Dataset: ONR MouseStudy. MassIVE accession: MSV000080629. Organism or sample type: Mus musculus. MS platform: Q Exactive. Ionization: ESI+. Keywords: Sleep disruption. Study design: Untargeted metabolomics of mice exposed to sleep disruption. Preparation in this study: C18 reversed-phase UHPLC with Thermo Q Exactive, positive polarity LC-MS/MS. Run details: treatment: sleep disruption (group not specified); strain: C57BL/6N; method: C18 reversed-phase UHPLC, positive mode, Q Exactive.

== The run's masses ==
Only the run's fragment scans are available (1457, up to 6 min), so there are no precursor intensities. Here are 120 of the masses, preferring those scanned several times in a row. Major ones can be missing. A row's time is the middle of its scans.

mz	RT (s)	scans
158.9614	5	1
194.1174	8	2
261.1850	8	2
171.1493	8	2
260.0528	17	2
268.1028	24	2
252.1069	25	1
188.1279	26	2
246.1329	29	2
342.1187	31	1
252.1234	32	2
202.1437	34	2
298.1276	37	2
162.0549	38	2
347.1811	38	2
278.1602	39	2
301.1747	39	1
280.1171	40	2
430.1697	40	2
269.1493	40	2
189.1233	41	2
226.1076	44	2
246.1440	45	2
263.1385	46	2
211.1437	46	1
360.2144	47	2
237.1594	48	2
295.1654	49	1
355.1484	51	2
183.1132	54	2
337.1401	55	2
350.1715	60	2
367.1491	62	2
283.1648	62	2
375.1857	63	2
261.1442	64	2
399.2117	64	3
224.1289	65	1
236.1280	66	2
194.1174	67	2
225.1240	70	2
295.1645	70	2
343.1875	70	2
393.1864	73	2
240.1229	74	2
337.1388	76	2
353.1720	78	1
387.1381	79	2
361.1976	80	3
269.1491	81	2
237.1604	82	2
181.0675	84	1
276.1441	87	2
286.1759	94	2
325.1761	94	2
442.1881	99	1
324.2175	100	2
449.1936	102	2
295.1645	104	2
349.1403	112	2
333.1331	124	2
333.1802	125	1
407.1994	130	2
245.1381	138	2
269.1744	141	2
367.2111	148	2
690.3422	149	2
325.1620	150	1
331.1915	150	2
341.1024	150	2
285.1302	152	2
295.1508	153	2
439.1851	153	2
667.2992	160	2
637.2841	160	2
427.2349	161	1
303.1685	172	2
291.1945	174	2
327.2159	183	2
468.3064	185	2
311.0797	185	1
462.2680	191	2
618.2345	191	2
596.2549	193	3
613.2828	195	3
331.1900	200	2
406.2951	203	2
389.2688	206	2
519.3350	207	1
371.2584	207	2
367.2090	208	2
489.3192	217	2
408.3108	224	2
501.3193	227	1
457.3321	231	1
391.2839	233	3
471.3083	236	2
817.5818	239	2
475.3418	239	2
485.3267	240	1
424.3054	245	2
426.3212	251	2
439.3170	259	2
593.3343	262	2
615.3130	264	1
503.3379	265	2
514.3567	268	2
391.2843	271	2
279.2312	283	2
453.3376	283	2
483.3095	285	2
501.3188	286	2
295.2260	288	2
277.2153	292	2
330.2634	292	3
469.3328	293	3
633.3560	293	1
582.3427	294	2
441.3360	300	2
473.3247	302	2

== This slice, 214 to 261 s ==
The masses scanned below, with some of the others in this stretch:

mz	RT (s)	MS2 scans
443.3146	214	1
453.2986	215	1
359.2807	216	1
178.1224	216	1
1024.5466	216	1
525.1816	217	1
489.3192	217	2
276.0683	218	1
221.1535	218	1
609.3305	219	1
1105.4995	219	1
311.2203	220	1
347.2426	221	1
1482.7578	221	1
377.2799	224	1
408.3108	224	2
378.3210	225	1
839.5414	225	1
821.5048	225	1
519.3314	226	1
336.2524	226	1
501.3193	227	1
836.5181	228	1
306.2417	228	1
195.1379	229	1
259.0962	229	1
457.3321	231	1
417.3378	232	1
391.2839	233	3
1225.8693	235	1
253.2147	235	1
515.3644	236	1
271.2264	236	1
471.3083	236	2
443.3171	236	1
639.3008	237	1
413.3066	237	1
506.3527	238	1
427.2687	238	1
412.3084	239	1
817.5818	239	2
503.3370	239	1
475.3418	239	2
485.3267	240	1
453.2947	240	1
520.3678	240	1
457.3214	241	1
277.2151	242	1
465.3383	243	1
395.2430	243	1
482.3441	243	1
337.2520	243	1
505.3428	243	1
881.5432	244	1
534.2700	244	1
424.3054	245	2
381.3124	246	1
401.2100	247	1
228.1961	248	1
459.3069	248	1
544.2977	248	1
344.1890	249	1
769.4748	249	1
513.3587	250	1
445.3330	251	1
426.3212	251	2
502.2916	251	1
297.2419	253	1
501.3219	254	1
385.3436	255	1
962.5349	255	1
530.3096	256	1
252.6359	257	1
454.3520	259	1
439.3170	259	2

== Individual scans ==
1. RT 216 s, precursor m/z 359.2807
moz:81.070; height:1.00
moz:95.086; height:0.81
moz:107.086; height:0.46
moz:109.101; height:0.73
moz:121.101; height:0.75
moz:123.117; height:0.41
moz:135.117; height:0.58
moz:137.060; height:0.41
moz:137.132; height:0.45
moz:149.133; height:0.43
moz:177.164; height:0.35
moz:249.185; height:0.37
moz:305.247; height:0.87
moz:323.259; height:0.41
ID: Likely formula C20H38O5 ([M+H]+, ion C20H39O5+).
Annotated peaks: m/z 81.070 C6H9+; m/z 95.086 C7H11+; m/z 107.086 C8H11+; m/z 109.101 C8H13+; m/z 123.117 C9H15+; m/z 135.117 C10H15+; m/z 137.060 C8H9O2+; m/z 137.132 C10H17+; m/z 149.133 C11H17+; m/z 177.164 C13H21+; m/z 305.247 C20H33O2+ (loss of 3 H2O); m/z 323.259 C20H35O3+ (loss of 2 H2O)

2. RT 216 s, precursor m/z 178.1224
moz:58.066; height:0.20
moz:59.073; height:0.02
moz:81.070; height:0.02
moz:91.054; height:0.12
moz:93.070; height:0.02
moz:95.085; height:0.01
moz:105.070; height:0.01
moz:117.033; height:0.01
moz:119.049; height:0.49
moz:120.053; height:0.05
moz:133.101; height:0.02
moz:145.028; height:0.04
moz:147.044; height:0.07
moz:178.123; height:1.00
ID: The ion is C11H16NO+.
Annotated peaks: m/z 58.066 C3H8N+; m/z 91.054 C7H7+ (loss of C4H9NO); m/z 119.049 C8H7O+ (loss of C3H9N); m/z 178.123 C11H16NO+ precursor
Possible structures for C11H16NO [M]+ (probability): (2-formylphenyl)methyl-trimethylazanium, C[N+](C)(C)Cc1ccccc1C=O 16%; trimethyl(phenacyl)azanium, C[N+](C)(C)CC(=O)c1ccccc1 9%; (3-formylphenyl)methyl-trimethylazanium, C[N+](C)(C)Cc1cccc(C=O)c1 6%; not listed 69%

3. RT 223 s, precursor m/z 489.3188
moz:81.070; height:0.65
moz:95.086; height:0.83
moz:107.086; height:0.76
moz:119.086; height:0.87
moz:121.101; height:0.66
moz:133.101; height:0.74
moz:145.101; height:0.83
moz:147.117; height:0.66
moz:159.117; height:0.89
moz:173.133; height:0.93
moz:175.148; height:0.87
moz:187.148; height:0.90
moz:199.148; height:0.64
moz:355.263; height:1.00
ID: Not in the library, but it fragments like Hecogenin acetate (CC(=O)OC1CCC2(C)C(CCC3C2CC(=O)C2(C)C3CC3OC4(CCC(C)CO4)C(C)C32)C1) offset by +15.9949 = +O. Formula C29H44O6, [M+H]+. The link is tentative.
Annotated peaks: m/z 107.086 C8H11+; m/z 119.086 C9H11+; m/z 145.101 C11H13+; m/z 147.117 C11H15+; m/z 159.117 C12H15+; m/z 173.133 C13H17+; m/z 175.148 C13H19+; m/z 187.148 C14H19+; m/z 199.148 C15H19+

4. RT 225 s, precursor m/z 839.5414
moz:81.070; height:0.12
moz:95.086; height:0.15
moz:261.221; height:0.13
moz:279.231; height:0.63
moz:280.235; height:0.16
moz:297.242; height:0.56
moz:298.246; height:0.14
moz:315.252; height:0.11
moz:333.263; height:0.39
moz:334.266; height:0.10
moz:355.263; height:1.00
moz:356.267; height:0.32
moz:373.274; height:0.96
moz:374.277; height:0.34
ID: By mass alone: 95.086 C7H11+, 81.070 C6H9+.

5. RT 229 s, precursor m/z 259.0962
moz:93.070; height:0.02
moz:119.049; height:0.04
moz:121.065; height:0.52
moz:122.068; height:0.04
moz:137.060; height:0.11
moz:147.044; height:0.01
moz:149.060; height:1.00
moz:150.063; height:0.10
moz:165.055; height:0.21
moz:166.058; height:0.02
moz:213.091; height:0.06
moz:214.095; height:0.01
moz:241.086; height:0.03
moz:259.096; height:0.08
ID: The ion is C15H15O4+. Likely class: Stilbenes.
Annotated peaks: m/z 119.049 C8H7O+; m/z 121.065 C8H9O+; m/z 137.060 C8H9O2+; m/z 149.060 C9H9O2+; m/z 165.055 C9H9O3+ (loss of C6H6O); m/z 213.091 C14H13O2+ (loss of CH2O2); m/z 259.096 C15H15O4+ precursor

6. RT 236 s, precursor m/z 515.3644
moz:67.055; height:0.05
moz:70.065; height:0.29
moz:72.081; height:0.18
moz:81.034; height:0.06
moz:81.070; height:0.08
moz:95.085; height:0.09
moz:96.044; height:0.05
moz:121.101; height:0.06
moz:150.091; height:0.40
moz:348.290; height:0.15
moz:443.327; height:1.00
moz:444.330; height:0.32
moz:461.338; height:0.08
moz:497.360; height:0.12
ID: Likely formula C27H50N2O7 ([M+H]+, ion C27H51N2O7+).
Annotated peaks: m/z 67.055 C5H7+; m/z 70.065 C4H8N+; m/z 72.081 C4H10N+; m/z 81.034 C5H5O+; m/z 81.070 C6H9+; m/z 95.085 C7H11+; m/z 96.044 C5H6NO+; m/z 150.091 C9H12NO+; m/z 348.290 C22H38NO2+; m/z 443.327 C27H43N2O3+; m/z 461.338 C27H45N2O4+ (loss of 3 H2O); m/z 497.360 C27H49N2O6+ (loss of H2O)

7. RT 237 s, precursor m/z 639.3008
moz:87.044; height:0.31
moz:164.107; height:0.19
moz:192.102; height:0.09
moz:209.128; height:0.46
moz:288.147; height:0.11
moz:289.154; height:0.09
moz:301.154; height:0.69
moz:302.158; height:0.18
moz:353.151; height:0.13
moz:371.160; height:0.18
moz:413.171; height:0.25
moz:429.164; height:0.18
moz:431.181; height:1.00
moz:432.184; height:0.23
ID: By mass alone: 87.044 C4H7O2+.

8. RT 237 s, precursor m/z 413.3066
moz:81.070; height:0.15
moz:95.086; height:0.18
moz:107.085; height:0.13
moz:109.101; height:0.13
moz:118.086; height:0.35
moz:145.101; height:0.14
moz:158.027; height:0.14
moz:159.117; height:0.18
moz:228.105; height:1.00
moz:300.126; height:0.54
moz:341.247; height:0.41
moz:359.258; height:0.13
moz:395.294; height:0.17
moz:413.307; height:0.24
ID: The ion is C27H41O3+. A better scan would help confirm this.

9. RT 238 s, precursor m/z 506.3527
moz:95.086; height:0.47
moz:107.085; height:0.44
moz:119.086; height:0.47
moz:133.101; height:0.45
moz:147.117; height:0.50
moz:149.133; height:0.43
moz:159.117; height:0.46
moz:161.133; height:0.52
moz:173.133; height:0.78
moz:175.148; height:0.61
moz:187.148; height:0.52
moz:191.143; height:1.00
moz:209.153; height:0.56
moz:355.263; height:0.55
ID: Best ion formula, uncertain: C30H49O6+. What was isolated is the M+1 isotope of that ion.

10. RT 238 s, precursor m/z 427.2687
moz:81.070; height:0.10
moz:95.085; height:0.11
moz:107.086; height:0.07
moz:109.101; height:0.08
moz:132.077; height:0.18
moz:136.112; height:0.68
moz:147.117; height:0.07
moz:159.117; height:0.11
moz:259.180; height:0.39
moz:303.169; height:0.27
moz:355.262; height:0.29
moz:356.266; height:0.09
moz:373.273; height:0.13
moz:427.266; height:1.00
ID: By mass alone: 159.117 C12H15+, 147.117 C11H15+, 136.112 C9H14N+, 109.101 C8H13+, 107.086 C8H11+, 95.085 C7H11+, 81.070 C6H9+.

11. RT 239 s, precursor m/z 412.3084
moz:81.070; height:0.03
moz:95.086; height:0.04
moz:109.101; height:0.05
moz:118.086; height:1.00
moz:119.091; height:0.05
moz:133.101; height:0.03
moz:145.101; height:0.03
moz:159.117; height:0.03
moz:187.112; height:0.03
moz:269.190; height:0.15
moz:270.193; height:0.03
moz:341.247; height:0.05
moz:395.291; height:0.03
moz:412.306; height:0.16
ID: Best ion formula, uncertain: C23H42NO5+. A better scan would help confirm this.
Annotated peaks: m/z 109.101 C8H13+; m/z 341.247 C23H33O2+; m/z 412.306 C23H42NO5+ precursor

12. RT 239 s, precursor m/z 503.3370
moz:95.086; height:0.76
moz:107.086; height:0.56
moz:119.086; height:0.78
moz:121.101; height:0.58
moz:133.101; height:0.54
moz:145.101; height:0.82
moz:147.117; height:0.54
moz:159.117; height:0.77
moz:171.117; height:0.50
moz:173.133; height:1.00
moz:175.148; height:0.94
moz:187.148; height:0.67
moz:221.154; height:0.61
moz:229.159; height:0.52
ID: Formula C30H46O6, ion [M+H]+. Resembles ilexgeninA (CC1CCC2(C(=O)O)CCC3(C)C(=CCC4C5(C)CCC(O)C(C)(C(=O)O)C5CCC43C)C2C1(C)O) but not peak for peak; possibly an isomer. Belongs to Lipids and lipid-like molecules / Prenol lipids.
Annotated peaks: m/z 95.086 C7H11+; m/z 107.086 C8H11+; m/z 119.086 C9H11+; m/z 145.101 C11H13+; m/z 147.117 C11H15+; m/z 159.117 C12H15+; m/z 171.117 C13H15+; m/z 173.133 C13H17+; m/z 175.148 C13H19+; m/z 187.148 C14H19+; m/z 221.154 C14H21O2+

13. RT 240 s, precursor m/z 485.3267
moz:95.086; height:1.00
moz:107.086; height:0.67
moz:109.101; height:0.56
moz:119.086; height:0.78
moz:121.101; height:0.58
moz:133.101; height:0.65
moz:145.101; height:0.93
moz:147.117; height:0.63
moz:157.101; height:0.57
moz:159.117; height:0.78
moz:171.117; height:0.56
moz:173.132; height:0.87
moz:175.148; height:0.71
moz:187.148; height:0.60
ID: Comes out with scan 12, and the two masses fit one molecule, C30H46O6, as [M+H]+ there and [M+H-H2O]+ here. So this ion is probably C30H45O5+.
Annotated peaks: m/z 95.086 C7H11+; m/z 107.086 C8H11+; m/z 109.101 C8H13+; m/z 119.086 C9H11+; m/z 145.101 C11H13+; m/z 147.117 C11H15+; m/z 157.101 C12H13+; m/z 159.117 C12H15+; m/z 171.117 C13H15+; m/z 173.132 C13H17+; m/z 175.148 C13H19+; m/z 187.148 C14H19+

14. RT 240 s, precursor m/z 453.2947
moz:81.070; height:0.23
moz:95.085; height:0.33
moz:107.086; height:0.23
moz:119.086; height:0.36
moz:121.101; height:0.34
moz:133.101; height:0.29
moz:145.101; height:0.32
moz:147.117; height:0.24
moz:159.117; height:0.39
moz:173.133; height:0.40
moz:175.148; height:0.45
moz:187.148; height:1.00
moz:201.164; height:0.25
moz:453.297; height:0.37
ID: By mass alone: 173.133 C13H17+, 159.117 C12H15+, 147.117 C11H15+, 145.101 C11H13+, 119.086 C9H11+, 107.086 C8H11+, 95.085 C7H11+, 81.070 C6H9+. Tentative formulas, best first: C24H41N2O6+ 0.17.

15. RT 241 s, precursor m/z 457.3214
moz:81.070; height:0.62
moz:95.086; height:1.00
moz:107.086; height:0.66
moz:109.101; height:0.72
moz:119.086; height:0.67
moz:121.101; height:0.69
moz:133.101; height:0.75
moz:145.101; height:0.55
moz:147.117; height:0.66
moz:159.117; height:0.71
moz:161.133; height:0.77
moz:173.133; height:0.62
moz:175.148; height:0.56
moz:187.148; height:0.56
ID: Formula C31H40N2O ([M+H]+), rings plus double bonds: 13. No structure assigned.
Annotated peaks: m/z 81.070 C6H9+; m/z 95.086 C7H11+; m/z 107.086 C8H11+; m/z 109.101 C8H13+; m/z 119.086 C9H11+; m/z 145.101 C11H13+; m/z 147.117 C11H15+; m/z 159.117 C12H15+; m/z 161.133 C12H17+; m/z 173.133 C13H17+; m/z 175.148 C13H19+; m/z 187.148 C14H19+

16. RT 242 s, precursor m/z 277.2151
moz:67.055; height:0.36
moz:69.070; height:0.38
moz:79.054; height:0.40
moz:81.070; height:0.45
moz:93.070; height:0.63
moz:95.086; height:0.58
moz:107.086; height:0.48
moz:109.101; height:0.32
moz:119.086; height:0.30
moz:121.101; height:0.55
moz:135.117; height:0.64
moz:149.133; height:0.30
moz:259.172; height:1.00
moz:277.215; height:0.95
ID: The ion is C18H29O2+. Likely class: Fatty Acyls.
Annotated peaks: m/z 67.055 C5H7+; m/z 69.070 C5H9+; m/z 79.054 C6H7+; m/z 81.070 C6H9+; m/z 93.070 C7H9+; m/z 95.086 C7H11+; m/z 107.086 C8H11+; m/z 109.101 C8H13+; m/z 119.086 C9H11+; m/z 135.117 C10H15+; m/z 149.133 C11H17+; m/z 277.215 C18H29O2+ precursor

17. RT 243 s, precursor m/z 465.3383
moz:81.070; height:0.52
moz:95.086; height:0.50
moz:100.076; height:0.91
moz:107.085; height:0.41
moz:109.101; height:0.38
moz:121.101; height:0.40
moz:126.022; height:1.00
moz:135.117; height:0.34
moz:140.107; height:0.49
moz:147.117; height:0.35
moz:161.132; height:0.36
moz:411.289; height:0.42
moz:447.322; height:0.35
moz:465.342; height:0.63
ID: By mass alone: 161.132 C12H17+, 147.117 C11H15+, 135.117 C10H15+, 109.101 C8H13+, 107.085 C8H11+, 95.086 C7H11+, 81.070 C6H9+.

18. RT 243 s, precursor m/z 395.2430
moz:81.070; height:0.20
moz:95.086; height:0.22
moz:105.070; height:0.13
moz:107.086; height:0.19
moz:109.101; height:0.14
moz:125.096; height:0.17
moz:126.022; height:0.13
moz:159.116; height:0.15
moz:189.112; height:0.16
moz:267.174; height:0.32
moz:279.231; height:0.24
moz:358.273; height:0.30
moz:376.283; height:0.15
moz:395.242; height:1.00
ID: Best ion formula, uncertain: C20H36NaO6+.
Annotated peaks: m/z 81.070 C6H9+; m/z 95.086 C7H11+; m/z 105.070 C8H9+; m/z 107.086 C8H11+; m/z 109.101 C8H13+; m/z 125.096 C8H13O+; m/z 159.116 C12H15+; m/z 189.112 C9H17O4+; m/z 267.174 C19H23O+; m/z 279.231 C18H31O2+; m/z 395.242 C20H36NaO6+ precursor

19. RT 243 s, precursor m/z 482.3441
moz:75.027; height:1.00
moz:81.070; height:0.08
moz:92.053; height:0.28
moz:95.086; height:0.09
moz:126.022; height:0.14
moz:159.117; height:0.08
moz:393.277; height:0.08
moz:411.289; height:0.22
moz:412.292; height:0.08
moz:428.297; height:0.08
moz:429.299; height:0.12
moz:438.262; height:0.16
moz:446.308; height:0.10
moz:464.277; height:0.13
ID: Best ion formula, uncertain: C27H48NO6+. A better scan would help confirm this. Much of the strong signal is not assigned to this ion.

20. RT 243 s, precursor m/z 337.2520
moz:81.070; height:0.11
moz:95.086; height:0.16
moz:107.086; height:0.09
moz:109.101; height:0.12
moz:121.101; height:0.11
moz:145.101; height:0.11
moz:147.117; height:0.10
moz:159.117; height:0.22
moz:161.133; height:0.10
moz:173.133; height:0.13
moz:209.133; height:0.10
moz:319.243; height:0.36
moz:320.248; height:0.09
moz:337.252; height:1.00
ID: The ion is C24H33O+.
Annotated peaks: m/z 81.070 C6H9+; m/z 95.086 C7H11+; m/z 107.086 C8H11+; m/z 109.101 C8H13+; m/z 145.101 C11H13+; m/z 147.117 C11H15+; m/z 159.117 C12H15+; m/z 161.133 C12H17+; m/z 173.133 C13H17+; m/z 209.133 C16H17+; m/z 319.243 C24H31+ (loss of H2O); m/z 337.252 C24H33O+ precursor

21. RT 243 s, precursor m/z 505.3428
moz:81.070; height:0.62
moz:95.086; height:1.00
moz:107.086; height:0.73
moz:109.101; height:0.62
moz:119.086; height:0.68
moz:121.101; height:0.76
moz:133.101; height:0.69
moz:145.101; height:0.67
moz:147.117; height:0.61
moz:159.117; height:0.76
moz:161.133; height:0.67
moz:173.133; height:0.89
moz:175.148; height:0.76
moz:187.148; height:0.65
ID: By mass alone: 173.133 C13H17+, 161.133 C12H17+, 159.117 C12H15+, 147.117 C11H15+, 145.101 C11H13+, 119.086 C9H11+, 109.101 C8H13+, 107.086 C8H11+, 95.086 C7H11+, 81.070 C6H9+. Tentative formulas, best first: C30H50O4P+ 0.18; C32H45N2O3+ 0.09.

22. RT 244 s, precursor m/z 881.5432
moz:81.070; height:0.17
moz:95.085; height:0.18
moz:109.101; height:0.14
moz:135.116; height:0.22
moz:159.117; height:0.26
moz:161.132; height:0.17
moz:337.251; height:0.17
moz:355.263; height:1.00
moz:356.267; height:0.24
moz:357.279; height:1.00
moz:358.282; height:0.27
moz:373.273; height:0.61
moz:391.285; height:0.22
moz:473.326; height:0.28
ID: By mass alone: 161.132 C12H17+, 159.117 C12H15+, 135.116 C10H15+, 109.101 C8H13+, 95.085 C7H11+, 81.070 C6H9+.

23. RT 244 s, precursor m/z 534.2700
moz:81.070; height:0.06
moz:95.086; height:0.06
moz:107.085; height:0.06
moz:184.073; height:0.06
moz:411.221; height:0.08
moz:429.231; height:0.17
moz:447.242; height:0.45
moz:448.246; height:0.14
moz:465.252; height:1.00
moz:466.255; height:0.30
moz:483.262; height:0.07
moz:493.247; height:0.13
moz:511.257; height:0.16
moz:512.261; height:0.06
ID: By mass alone: 107.085 C8H11+, 95.086 C7H11+, 81.070 C6H9+.

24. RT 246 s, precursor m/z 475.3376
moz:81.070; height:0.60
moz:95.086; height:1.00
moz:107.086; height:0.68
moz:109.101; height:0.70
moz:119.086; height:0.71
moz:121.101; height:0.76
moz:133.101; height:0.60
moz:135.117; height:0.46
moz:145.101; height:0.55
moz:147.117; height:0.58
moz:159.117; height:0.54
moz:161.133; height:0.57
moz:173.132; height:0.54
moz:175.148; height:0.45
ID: Best ion formula, uncertain: C29H47O5+.
Annotated peaks: m/z 81.070 C6H9+; m/z 95.086 C7H11+; m/z 107.086 C8H11+; m/z 109.101 C8H13+; m/z 119.086 C9H11+; m/z 135.117 C10H15+; m/z 145.101 C11H13+; m/z 147.117 C11H15+; m/z 159.117 C12H15+; m/z 161.133 C12H17+; m/z 173.132 C13H17+; m/z 175.148 C13H19+

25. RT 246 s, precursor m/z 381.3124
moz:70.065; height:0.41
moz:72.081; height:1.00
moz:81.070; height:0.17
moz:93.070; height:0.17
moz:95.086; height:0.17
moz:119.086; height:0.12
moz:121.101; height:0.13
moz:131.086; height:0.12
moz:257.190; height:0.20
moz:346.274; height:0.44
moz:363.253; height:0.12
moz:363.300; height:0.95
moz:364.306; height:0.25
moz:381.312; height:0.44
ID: Likely formula C22H40N2O3 ([M+H]+, ion C22H41N2O3+).
Annotated peaks: m/z 70.065 C4H8N+; m/z 72.081 C4H10N+; m/z 81.070 C6H9+; m/z 93.070 C7H9+; m/z 95.086 C7H11+; m/z 119.086 C9H11+; m/z 131.086 C10H11+; m/z 346.274 C22H36NO2+ (loss of H2O + NH3); m/z 363.300 C22H39N2O2+ (loss of H2O); m/z 381.312 C22H41N2O3+ precursor
Possible structures for C22H40N2O3 [M+H]+ (probability): CCCCCC(O)C=CC1CCC(=O)C1CCCCC(=O)NCCCCN (in silico) 10%; not listed 90%

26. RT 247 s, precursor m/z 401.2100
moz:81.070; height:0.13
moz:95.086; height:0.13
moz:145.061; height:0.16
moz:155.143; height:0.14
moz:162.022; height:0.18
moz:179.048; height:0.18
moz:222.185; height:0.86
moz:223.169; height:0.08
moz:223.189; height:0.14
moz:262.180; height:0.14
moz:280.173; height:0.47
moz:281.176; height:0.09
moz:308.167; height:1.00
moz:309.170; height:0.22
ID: Likely formula C19H32N2O5S ([M+H]+, ion C19H33N2O5S+). Likely class: Carboxylic acids and derivatives.
Annotated peaks: m/z 81.070 C6H9+; m/z 95.086 C7H11+; m/z 145.061 C5H9N2O3+; m/z 155.143 C10H19O+; m/z 162.022 C5H8NO3S+; m/z 222.185 C14H24NO+; m/z 223.169 C14H23O2+; m/z 262.180 C16H24NO2+; m/z 280.173 C16H26NOS+; m/z 308.167 C17H26NO2S+ (loss of C2H7NO3)

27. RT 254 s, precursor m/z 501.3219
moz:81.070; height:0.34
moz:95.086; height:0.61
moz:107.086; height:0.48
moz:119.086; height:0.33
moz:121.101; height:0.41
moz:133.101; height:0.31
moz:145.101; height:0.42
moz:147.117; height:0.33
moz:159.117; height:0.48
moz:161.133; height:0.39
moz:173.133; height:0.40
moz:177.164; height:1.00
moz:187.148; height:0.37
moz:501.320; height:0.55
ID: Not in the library, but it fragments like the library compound (CC1(C(=O)O)CCC2(C)CCC3(C)C(=C2C1)CC(=O)C1C2(C)CCC(=O)C(C)(C)C2CCC13C) offset by +31.9898 = +O2. That gives C30H44O6 ([M+H]+). The formula is firmer than the structure.
Annotated peaks: m/z 81.070 C6H9+; m/z 95.086 C7H11+; m/z 107.086 C8H11+; m/z 119.086 C9H11+; m/z 145.101 C11H13+; m/z 147.117 C11H15+; m/z 159.117 C12H15+; m/z 161.133 C12H17+; m/z 173.133 C13H17+; m/z 177.164 C13H21+; m/z 187.148 C14H19+; m/z 501.320 C30H45O6+ precursor

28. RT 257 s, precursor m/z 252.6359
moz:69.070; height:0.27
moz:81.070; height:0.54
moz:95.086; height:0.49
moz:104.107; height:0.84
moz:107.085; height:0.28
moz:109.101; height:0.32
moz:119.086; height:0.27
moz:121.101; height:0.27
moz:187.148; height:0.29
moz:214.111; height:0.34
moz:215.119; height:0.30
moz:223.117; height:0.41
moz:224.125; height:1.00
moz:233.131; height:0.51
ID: No confident match or formula.

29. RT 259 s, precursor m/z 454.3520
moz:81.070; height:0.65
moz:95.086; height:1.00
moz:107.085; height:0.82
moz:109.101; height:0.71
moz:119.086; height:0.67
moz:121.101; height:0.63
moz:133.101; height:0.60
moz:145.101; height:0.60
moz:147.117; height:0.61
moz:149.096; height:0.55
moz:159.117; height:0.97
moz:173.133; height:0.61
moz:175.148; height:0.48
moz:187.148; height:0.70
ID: Level 3: related to the [M+NH4]+ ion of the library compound, CCC1C(O)C2C(CC(O)C3(C)C(C(C)CC(C)C(=O)O)CCC23)C2(C)CCC(O)CC12, with -CH2 (-14.0157 Da). So [M+NH4]+ of C26H44O5. Treat the relationship as a lead only.
Annotated peaks: m/z 81.070 C6H9+; m/z 95.086 C7H11+; m/z 107.085 C8H11+; m/z 109.101 C8H13+; m/z 119.086 C9H11+; m/z 145.101 C11H13+; m/z 147.117 C11H15+; m/z 159.117 C12H15+; m/z 173.133 C13H17+; m/z 175.148 C13H19+; m/z 187.148 C14H19+

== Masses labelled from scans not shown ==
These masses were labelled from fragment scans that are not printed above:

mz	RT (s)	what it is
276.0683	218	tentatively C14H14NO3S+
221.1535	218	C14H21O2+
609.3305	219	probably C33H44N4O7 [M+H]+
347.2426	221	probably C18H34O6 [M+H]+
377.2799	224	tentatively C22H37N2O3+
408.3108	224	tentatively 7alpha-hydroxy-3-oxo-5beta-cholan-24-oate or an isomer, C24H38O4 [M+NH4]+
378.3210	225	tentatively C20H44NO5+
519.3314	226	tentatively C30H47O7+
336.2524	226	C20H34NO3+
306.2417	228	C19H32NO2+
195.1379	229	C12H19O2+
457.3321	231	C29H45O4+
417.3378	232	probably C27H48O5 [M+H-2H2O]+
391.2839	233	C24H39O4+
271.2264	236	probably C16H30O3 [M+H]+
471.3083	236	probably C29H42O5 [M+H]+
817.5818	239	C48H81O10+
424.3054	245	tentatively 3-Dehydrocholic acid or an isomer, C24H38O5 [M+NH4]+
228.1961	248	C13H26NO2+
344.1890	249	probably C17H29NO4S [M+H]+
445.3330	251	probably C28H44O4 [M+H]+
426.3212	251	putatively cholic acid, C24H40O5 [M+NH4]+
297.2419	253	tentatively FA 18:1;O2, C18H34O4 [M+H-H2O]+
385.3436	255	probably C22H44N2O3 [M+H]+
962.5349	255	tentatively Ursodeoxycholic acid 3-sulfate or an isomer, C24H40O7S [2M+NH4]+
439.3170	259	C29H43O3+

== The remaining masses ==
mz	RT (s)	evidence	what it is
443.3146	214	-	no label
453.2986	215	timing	probably [M+H-2H2O]+ of the molecule that gives 489.3192 (C29H44O6)
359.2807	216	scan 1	probably C20H38O5 [M+H]+
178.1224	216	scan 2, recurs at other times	C11H16NO+ (perhaps background, or a peak's tail)
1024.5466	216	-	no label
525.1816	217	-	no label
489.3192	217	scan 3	probably C29H44O6 [M+H]+
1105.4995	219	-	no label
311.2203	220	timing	probably [M+H-2H2O]+ of the molecule that gives 347.2426 (C18H34O6)
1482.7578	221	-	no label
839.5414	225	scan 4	no label
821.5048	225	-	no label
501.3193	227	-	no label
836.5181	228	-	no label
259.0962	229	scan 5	C15H15O4+
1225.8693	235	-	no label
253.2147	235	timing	probably [M+H-H2O]+ of the molecule that gives 271.2264 (C16H30O3)
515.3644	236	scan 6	probably C27H50N2O7 [M+H]+
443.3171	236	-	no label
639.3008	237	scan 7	no label
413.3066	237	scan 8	probably C27H41O3+
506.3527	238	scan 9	perhaps an isotope peak of C30H49O6+
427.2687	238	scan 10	no label
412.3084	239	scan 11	tentatively C23H42NO5+
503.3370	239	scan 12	tentatively ilexgeninA or an isomer, C30H46O6 [M+H]+
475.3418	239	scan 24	tentatively C29H47O5+
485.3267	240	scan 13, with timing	probably [M+H-H2O]+ of the molecule that gives 503.3370 (tentatively ilexgeninA or an isomer)
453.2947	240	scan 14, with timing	probably [M+H-H2O]+ of the molecule that gives 471.3083 (C29H42O5)
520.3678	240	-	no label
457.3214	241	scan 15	probably C31H40N2O [M+H]+
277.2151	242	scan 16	C18H29O2+
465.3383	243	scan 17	no label
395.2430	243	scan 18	tentatively C20H36NaO6+
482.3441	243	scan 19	tentatively C27H48NO6+ (the spectrum may be mixed)
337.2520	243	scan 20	C24H33O+
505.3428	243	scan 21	no label
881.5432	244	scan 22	no label
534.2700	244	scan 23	no label
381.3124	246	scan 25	probably C22H40N2O3 [M+H]+
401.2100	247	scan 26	probably C19H32N2O5S [M+H]+
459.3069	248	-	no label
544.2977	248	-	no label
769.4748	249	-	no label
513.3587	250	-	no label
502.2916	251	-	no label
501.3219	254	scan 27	probably C30H44O6 [M+H]+
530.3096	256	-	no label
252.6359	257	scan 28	no label
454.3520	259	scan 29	probably C26H44O5 [M+NH4]+

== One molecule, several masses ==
- At 217 s, 2 masses probably come from one molecule, C29H44O6: 489.3192 [M+H]+ and 453.2986 [M+H-2H2O]+.
- At 221 s, 2 masses probably come from one molecule, C18H34O6: 347.2426 [M+H]+ and 311.2203 [M+H-2H2O]+.
- At 236 s, 2 masses probably come from one molecule, C16H30O3: 271.2264 [M+H]+ and 253.2147 [M+H-H2O]+.
- At 236 s, 2 masses probably come from one molecule, C29H42O5: 471.3083 [M+H]+ and 453.2947 [M+H-H2O]+.
- At 239 s, 2 masses probably come from one molecule, tentatively ilexgeninA or an isomer (C30H46O6): 503.3370 [M+H]+ and 485.3267 [M+H-H2O]+.